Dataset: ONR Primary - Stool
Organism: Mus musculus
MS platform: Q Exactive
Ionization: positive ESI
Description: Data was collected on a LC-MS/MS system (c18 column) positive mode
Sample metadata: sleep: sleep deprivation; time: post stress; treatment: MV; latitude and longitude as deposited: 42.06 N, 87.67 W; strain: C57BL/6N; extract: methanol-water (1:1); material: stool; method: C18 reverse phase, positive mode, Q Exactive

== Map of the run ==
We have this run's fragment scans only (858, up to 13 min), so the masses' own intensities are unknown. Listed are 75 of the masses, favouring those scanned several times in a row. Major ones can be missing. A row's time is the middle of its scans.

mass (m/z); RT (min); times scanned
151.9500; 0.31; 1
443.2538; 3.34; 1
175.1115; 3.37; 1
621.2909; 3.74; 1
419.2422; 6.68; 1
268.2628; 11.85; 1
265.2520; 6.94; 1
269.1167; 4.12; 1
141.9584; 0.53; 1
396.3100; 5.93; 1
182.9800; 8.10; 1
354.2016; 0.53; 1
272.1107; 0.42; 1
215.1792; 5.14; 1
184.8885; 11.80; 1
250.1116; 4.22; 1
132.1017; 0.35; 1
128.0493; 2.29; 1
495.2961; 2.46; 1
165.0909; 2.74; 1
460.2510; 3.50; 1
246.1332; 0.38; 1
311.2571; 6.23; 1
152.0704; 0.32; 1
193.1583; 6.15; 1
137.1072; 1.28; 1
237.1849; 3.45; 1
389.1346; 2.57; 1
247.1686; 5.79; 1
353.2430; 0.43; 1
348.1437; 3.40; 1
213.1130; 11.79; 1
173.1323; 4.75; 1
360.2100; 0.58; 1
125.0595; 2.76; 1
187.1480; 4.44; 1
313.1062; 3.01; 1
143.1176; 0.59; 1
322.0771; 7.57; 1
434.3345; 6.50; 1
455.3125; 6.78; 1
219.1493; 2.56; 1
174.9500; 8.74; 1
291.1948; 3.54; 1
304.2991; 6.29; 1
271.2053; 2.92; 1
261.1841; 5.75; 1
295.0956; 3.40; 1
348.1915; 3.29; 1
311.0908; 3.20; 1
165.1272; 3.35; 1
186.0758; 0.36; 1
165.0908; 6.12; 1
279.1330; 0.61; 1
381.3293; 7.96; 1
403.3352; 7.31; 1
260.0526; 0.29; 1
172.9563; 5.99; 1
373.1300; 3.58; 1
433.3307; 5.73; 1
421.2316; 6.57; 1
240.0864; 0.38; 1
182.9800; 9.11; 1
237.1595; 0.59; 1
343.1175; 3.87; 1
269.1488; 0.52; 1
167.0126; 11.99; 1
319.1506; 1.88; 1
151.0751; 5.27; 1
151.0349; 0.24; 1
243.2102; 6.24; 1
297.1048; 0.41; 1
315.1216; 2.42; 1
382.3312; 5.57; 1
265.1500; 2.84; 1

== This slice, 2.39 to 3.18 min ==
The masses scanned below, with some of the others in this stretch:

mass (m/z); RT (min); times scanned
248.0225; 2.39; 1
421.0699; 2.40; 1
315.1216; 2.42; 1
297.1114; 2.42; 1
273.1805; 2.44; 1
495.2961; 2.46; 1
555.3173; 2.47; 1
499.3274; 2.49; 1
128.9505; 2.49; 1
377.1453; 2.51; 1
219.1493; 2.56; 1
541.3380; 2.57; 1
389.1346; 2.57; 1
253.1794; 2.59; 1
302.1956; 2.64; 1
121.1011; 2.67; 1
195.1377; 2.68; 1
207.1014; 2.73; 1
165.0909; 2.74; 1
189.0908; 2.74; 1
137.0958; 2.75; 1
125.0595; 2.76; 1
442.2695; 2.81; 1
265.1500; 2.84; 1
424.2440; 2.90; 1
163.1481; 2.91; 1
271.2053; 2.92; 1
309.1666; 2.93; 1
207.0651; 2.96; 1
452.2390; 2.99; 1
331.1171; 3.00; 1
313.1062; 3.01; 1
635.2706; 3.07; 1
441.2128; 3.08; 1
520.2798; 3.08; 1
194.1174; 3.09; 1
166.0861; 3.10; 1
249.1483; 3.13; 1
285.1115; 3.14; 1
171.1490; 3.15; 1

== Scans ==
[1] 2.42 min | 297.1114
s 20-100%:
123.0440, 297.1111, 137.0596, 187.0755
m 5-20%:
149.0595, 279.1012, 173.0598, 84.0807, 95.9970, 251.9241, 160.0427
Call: Likely formula C18H16O4 ([M+H]+, ion C18H17O4+).
Peaks: 123.0440 C7H7O2+; 137.0596 C8H9O2+; 149.0595 C9H9O2+; 173.0598 C11H9O2+; 187.0755 C12H11O2+; 279.1012 C18H15O3+ (loss of H2O); 297.1111 precursor
Candidates for C18H16O4 [M+H]+, with the chance of each: 5,6,6a,7-tetrahydrobenzo[a]anthracene-3,4,9,10-tetrol, Oc1cc2c(cc1O)CC1CCc3c(ccc(O)c3O)C1=C2 (40%); 5,6,11,12-tetrahydrotetracene-1,4,7,10-tetrol, Oc1ccc(O)c2c1CC1=C(C2)Cc2c(O)ccc(O)c2C1 (5%); none of these (55%)

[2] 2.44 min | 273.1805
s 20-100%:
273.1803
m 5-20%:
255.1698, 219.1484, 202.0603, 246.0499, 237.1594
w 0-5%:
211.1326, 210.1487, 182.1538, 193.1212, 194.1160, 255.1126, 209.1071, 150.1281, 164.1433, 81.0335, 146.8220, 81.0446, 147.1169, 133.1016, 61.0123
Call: Best ion formula, uncertain: C13H25N2O4+.
Peaks: 81.0335 C5H5O+; 81.0446 C4H5N2+; 133.1016 C10H13+; 147.1169 C11H15+; 150.1281 C10H16N+; 164.1433 C11H18N+; 182.1538 C11H20NO+ (loss of C2H5NO3); 193.1212 C12H17O2+; 210.1487 C12H20NO2+ (loss of CH5NO2); 211.1326 C12H19O3+ (loss of CH6N2O); 219.1484 C13H19N2O+ (loss of 3 H2O); 237.1594 C13H21N2O2+ (loss of 2 H2O); 255.1698 C13H23N2O3+ (loss of H2O); 273.1803 precursor

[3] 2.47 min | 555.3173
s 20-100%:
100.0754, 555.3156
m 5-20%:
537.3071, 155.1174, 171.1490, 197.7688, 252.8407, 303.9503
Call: Best ion formula, uncertain: C30H43N4O6+. A better scan would help confirm this.
Peaks: 100.0754 C5H10NO+; 155.1174 C8H15N2O+; 171.1490 C9H19N2O+; 537.3071 C30H41N4O5+ (loss of H2O); 555.3156 precursor

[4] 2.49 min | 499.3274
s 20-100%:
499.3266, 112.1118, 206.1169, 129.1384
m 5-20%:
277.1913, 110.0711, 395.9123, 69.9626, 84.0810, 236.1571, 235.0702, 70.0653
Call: Likely formula C28H42N4O4 ([M+H]+, ion C28H43N4O4+). A better scan would help confirm this.
Peaks: 70.0653 C4H8N+; 84.0810 C5H10N+; 110.0711 C5H8N3+; 112.1118 C7H14N+; 129.1384 C7H17N2+; 206.1169 C12H16NO2+; 235.0702 C11H11N2O4+; 277.1913 C16H25N2O2+; 499.3266 precursor
Candidates for C28H42N4O4 [M+H]+, with the chance of each: O=C(CCc1ccccc1O)NCCCNCCCCNCCCNC(=O)CCc1ccccc1O (14%); NCCCNCCCCN(CCCNC(=O)CCc1ccc(O)cc1)C(=O)CCc1ccc(O)cc1 (in silico) (6%); O=C(CCc1ccc(O)cc1)NCCCNCCCCNCCCNC(=O)CCc1ccc(O)cc1 (3%); none of these (77%)

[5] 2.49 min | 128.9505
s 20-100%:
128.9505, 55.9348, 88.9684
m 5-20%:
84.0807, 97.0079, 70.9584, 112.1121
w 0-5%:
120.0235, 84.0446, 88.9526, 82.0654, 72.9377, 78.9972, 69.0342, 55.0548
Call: Likely inorganic or metal-containing ion.

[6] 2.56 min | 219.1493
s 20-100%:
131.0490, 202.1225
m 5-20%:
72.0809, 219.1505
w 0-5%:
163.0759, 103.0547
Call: [M+H]+ of C13H18N2O; best candidate, uncertain: Cinnamoyl putrescin, NCCCCNC(=O)C=Cc1ccccc1. Class: Cinnamic acids and derivatives.
Peaks: 72.0809 C4H10N+; 131.0490 C9H7O+ (loss of C4H12N2); 202.1225 C13H16NO+ (loss of NH3); 219.1505 precursor
Candidates for C13H18N2O [M+H]+, with the chance of each: Cinnamoyl putrescin, NCCCCNC(=O)C=Cc1ccccc1 (67%); none of these (33%)

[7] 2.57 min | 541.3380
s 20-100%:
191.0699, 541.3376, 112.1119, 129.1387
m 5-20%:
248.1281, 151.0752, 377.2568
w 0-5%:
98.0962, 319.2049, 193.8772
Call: Likely formula C30H44N4O5 ([M+H]+, ion C30H45N4O5+).
Peaks: 98.0962 C6H12N+; 112.1119 C7H14N+; 129.1387 C7H17N2+; 151.0752 C9H11O2+; 191.0699 C11H11O3+; 248.1281 C14H18NO3+; 377.2568 C25H33N2O+; 541.3376 precursor

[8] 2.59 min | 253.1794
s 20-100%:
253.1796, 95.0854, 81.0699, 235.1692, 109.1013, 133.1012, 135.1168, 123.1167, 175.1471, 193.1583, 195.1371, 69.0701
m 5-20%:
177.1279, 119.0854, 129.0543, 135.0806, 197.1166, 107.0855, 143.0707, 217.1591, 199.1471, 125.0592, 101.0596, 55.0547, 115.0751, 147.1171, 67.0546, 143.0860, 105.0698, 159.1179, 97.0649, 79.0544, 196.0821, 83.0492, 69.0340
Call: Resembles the [M+H]+ spectrum of b-Caryophyllene oxide (C=C1CCC2OC2(C)CCC2C1CC2(C)C, m/z 221.1900); the precursor differs by +O2. Ion C15H25O3+, neutral C15H24O3. The scaffold is a hypothesis.
Peaks: 55.0547 C4H7+; 67.0546 C5H7+; 69.0701 C5H9+; 79.0544 C6H7+; 81.0699 C6H9+; 83.0492 C5H7O+; 95.0854 C7H11+; 97.0649 C6H9O+; 101.0596 C5H9O2+; 105.0698 C8H9+; 107.0855 C8H11+; 109.1013 C8H13+; 115.0751 C6H11O2+; 119.0854 C9H11+; 123.1167 C9H15+; 125.0592 C7H9O2+; 129.0543 C6H9O3+; 133.1012 C10H13+; 135.1168 C10H15+; 143.0707 C7H11O3+; 147.1171 C11H15+; 175.1471 C13H19+ (loss of C2H6O3); 195.1371 C12H19O2+ (loss of C3H6O); 197.1166 C11H17O3+ (loss of C4H8); 235.1692 C15H23O2+ (loss of H2O); 253.1796 precursor

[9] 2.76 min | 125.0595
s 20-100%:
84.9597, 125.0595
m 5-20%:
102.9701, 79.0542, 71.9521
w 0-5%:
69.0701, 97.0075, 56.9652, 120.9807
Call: Best ion formula, uncertain: C7H9O2+. Possibly formed in the source. Much of the strong signal is not assigned to this ion.

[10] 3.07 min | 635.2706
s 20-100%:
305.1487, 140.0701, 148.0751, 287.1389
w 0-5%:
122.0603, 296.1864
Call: Best ion formula, uncertain: C31H41N2O12+. The selected precursor is its M+2 isotope peak.

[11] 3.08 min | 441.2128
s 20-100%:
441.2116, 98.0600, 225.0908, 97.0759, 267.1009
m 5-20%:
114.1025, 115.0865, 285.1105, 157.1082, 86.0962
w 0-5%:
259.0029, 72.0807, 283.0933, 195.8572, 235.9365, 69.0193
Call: Likely formula C23H28N4O5 ([M+H]+, ion C23H29N4O5+).
Peaks: 72.0807 C4H10N+; 86.0962 C5H12N+; 97.0759 C5H9N2+; 98.0600 C5H8NO+; 114.1025 C5H12N3+; 115.0865 C5H11N2O+; 157.1082 C6H13N4O+; 225.0908 C15H13O2+; 267.1009 C17H15O3+; 285.1105 C15H15N3O3+•; 441.2116 precursor
Candidates for C23H28N4O5 [M+H]+, with the chance of each: N=C(N)NCCCCNC(=O)C1c2cc(CCC(=O)O)ccc2OC1c1ccc(O)cc1 (in silico) (13%); N=C(N)NCCCCNC(=O)C1C(c2ccc(O)cc2)C(C(=O)O)C1c1ccc(O)cc1 (in silico) (3%); none of these (84%)

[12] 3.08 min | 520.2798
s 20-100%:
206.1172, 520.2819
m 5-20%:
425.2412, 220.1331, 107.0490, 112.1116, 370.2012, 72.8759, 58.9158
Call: Best ion formula, uncertain: C30H38N3O5+. A better scan would help confirm this.
Peaks: 107.0490 C7H7O+; 112.1116 C7H14N+; 206.1172 C12H16NO2+; 220.1331 C13H18NO2+; 370.2012 C22H28NO4+; 425.2412 C25H33N2O4+ (loss of C5H5NO); 520.2819 precursor

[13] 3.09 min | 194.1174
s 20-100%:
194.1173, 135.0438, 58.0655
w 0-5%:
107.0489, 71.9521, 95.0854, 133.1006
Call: [M]+ of C11H16NO2; a weak lead is (4-carboxyphenyl)methyl-trimethylazanium, C[N+](C)(C)Cc1ccc(C(=O)O)cc1 or something close to it.
Peaks: 58.0655 C3H8N+; 107.0489 C7H7O+ (loss of C4H9NO); 135.0438 C8H7O2+ (loss of C3H9N); 194.1173 precursor
Candidates for C11H16NO2 [M]+, with the chance of each: (4-carboxyphenyl)methyl-trimethylazanium, C[N+](C)(C)Cc1ccc(C(=O)O)cc1 (49%); (3-carboxyphenyl)methyl-trimethylazanium, C[N+](C)(C)Cc1cccc(C(=O)O)c1 (6%); none of these (45%)

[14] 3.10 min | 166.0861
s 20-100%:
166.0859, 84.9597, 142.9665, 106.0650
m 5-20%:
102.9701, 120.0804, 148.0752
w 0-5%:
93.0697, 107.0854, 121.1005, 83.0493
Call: The ion is C9H12NO2+. Much of the strong signal is not assigned to this ion.

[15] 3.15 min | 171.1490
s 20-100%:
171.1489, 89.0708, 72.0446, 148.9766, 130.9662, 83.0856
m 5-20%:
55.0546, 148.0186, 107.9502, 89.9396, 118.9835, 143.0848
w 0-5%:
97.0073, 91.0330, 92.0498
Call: [M+H]+ of C9H18N2O; best candidate, uncertain: 3-Cyclohexyl-1,1-dimethylurea, CN(C)C(=O)NC1CCCCC1.
Peaks: 55.0546 C4H7+; 72.0446 C3H6NO+ (loss of C6H13N); 83.0856 C6H11+ (loss of C3H8N2O); 89.0708 C3H9N2O+ (loss of C6H10); 92.0498 C6H6N+; 171.1489 precursor
Candidates for C9H18N2O [M+H]+, with the chance of each: 3-Cyclohexyl-1,1-dimethylurea, CN(C)C(=O)NC1CCCCC1 (59%); none of these (41%)

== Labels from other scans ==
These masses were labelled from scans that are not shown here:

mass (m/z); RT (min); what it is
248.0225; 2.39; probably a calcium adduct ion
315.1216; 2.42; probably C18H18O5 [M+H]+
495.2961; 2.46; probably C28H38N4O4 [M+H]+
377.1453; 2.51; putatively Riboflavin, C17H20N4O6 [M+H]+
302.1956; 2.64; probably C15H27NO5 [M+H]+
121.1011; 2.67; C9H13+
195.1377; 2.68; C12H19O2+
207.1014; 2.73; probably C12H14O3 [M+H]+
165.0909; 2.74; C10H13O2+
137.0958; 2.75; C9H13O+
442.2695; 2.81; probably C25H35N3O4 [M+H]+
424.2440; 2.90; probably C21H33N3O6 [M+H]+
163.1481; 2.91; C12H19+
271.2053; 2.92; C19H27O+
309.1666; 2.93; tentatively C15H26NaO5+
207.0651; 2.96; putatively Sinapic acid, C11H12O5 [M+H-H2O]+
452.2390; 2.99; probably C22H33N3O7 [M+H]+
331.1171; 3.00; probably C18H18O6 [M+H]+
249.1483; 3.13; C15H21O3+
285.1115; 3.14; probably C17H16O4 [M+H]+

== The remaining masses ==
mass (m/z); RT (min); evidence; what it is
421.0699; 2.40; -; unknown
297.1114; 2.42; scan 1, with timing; probably [M+H-H2O]+ of the molecule that gives 315.1216 (C18H18O5)
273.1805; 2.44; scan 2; tentatively C13H25N2O4+
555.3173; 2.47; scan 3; tentatively C30H43N4O6+
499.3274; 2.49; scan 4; probably C28H42N4O4 [M+H]+
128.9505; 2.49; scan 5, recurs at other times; probably an inorganic or metal-containing ion (perhaps background, or a peak's tail)
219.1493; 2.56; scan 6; tentatively Cinnamoyl putrescin, C13H18N2O [M+H]+
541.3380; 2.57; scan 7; probably C30H44N4O5 [M+H]+
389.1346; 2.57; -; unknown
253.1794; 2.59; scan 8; probably C15H24O3 [M+H]+
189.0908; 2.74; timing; probably [M+H-H2O]+ of the molecule that gives 207.1014 (C12H14O3)
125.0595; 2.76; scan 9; tentatively C7H9O2+ (the spectrum may be mixed)
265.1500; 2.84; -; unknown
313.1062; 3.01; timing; probably [M+H-H2O]+ of the molecule that gives 331.1171 (C18H18O6)
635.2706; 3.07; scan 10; perhaps an isotope peak of C31H41N2O12+
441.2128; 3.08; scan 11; probably C23H28N4O5 [M+H]+
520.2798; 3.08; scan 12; tentatively C30H38N3O5+
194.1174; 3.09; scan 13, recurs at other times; tentatively (4-carboxyphenyl)methyl-trimethylazanium or an isomer, C11H16NO2 [M]+, usually a lab contaminant (perhaps background, or a peak's tail)
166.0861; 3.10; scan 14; probably C9H12NO2+ (the spectrum may be mixed)
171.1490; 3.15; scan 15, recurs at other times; tentatively 3-Cyclohexyl-1,1-dimethylurea, C9H18N2O [M+H]+ (perhaps background, or a peak's tail)

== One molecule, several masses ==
- At 2.42 min, 2 masses probably come from one molecule, C18H18O5: 315.1216 [M+H]+ and 297.1114 [M+H-H2O]+.
- At 2.73 min, 2 masses probably come from one molecule, C12H14O3: 207.1014 [M+H]+ and 189.0908 [M+H-H2O]+.
- At 3.00 min, 2 masses probably come from one molecule, C18H18O6: 331.1171 [M+H]+ and 313.1062 [M+H-H2O]+.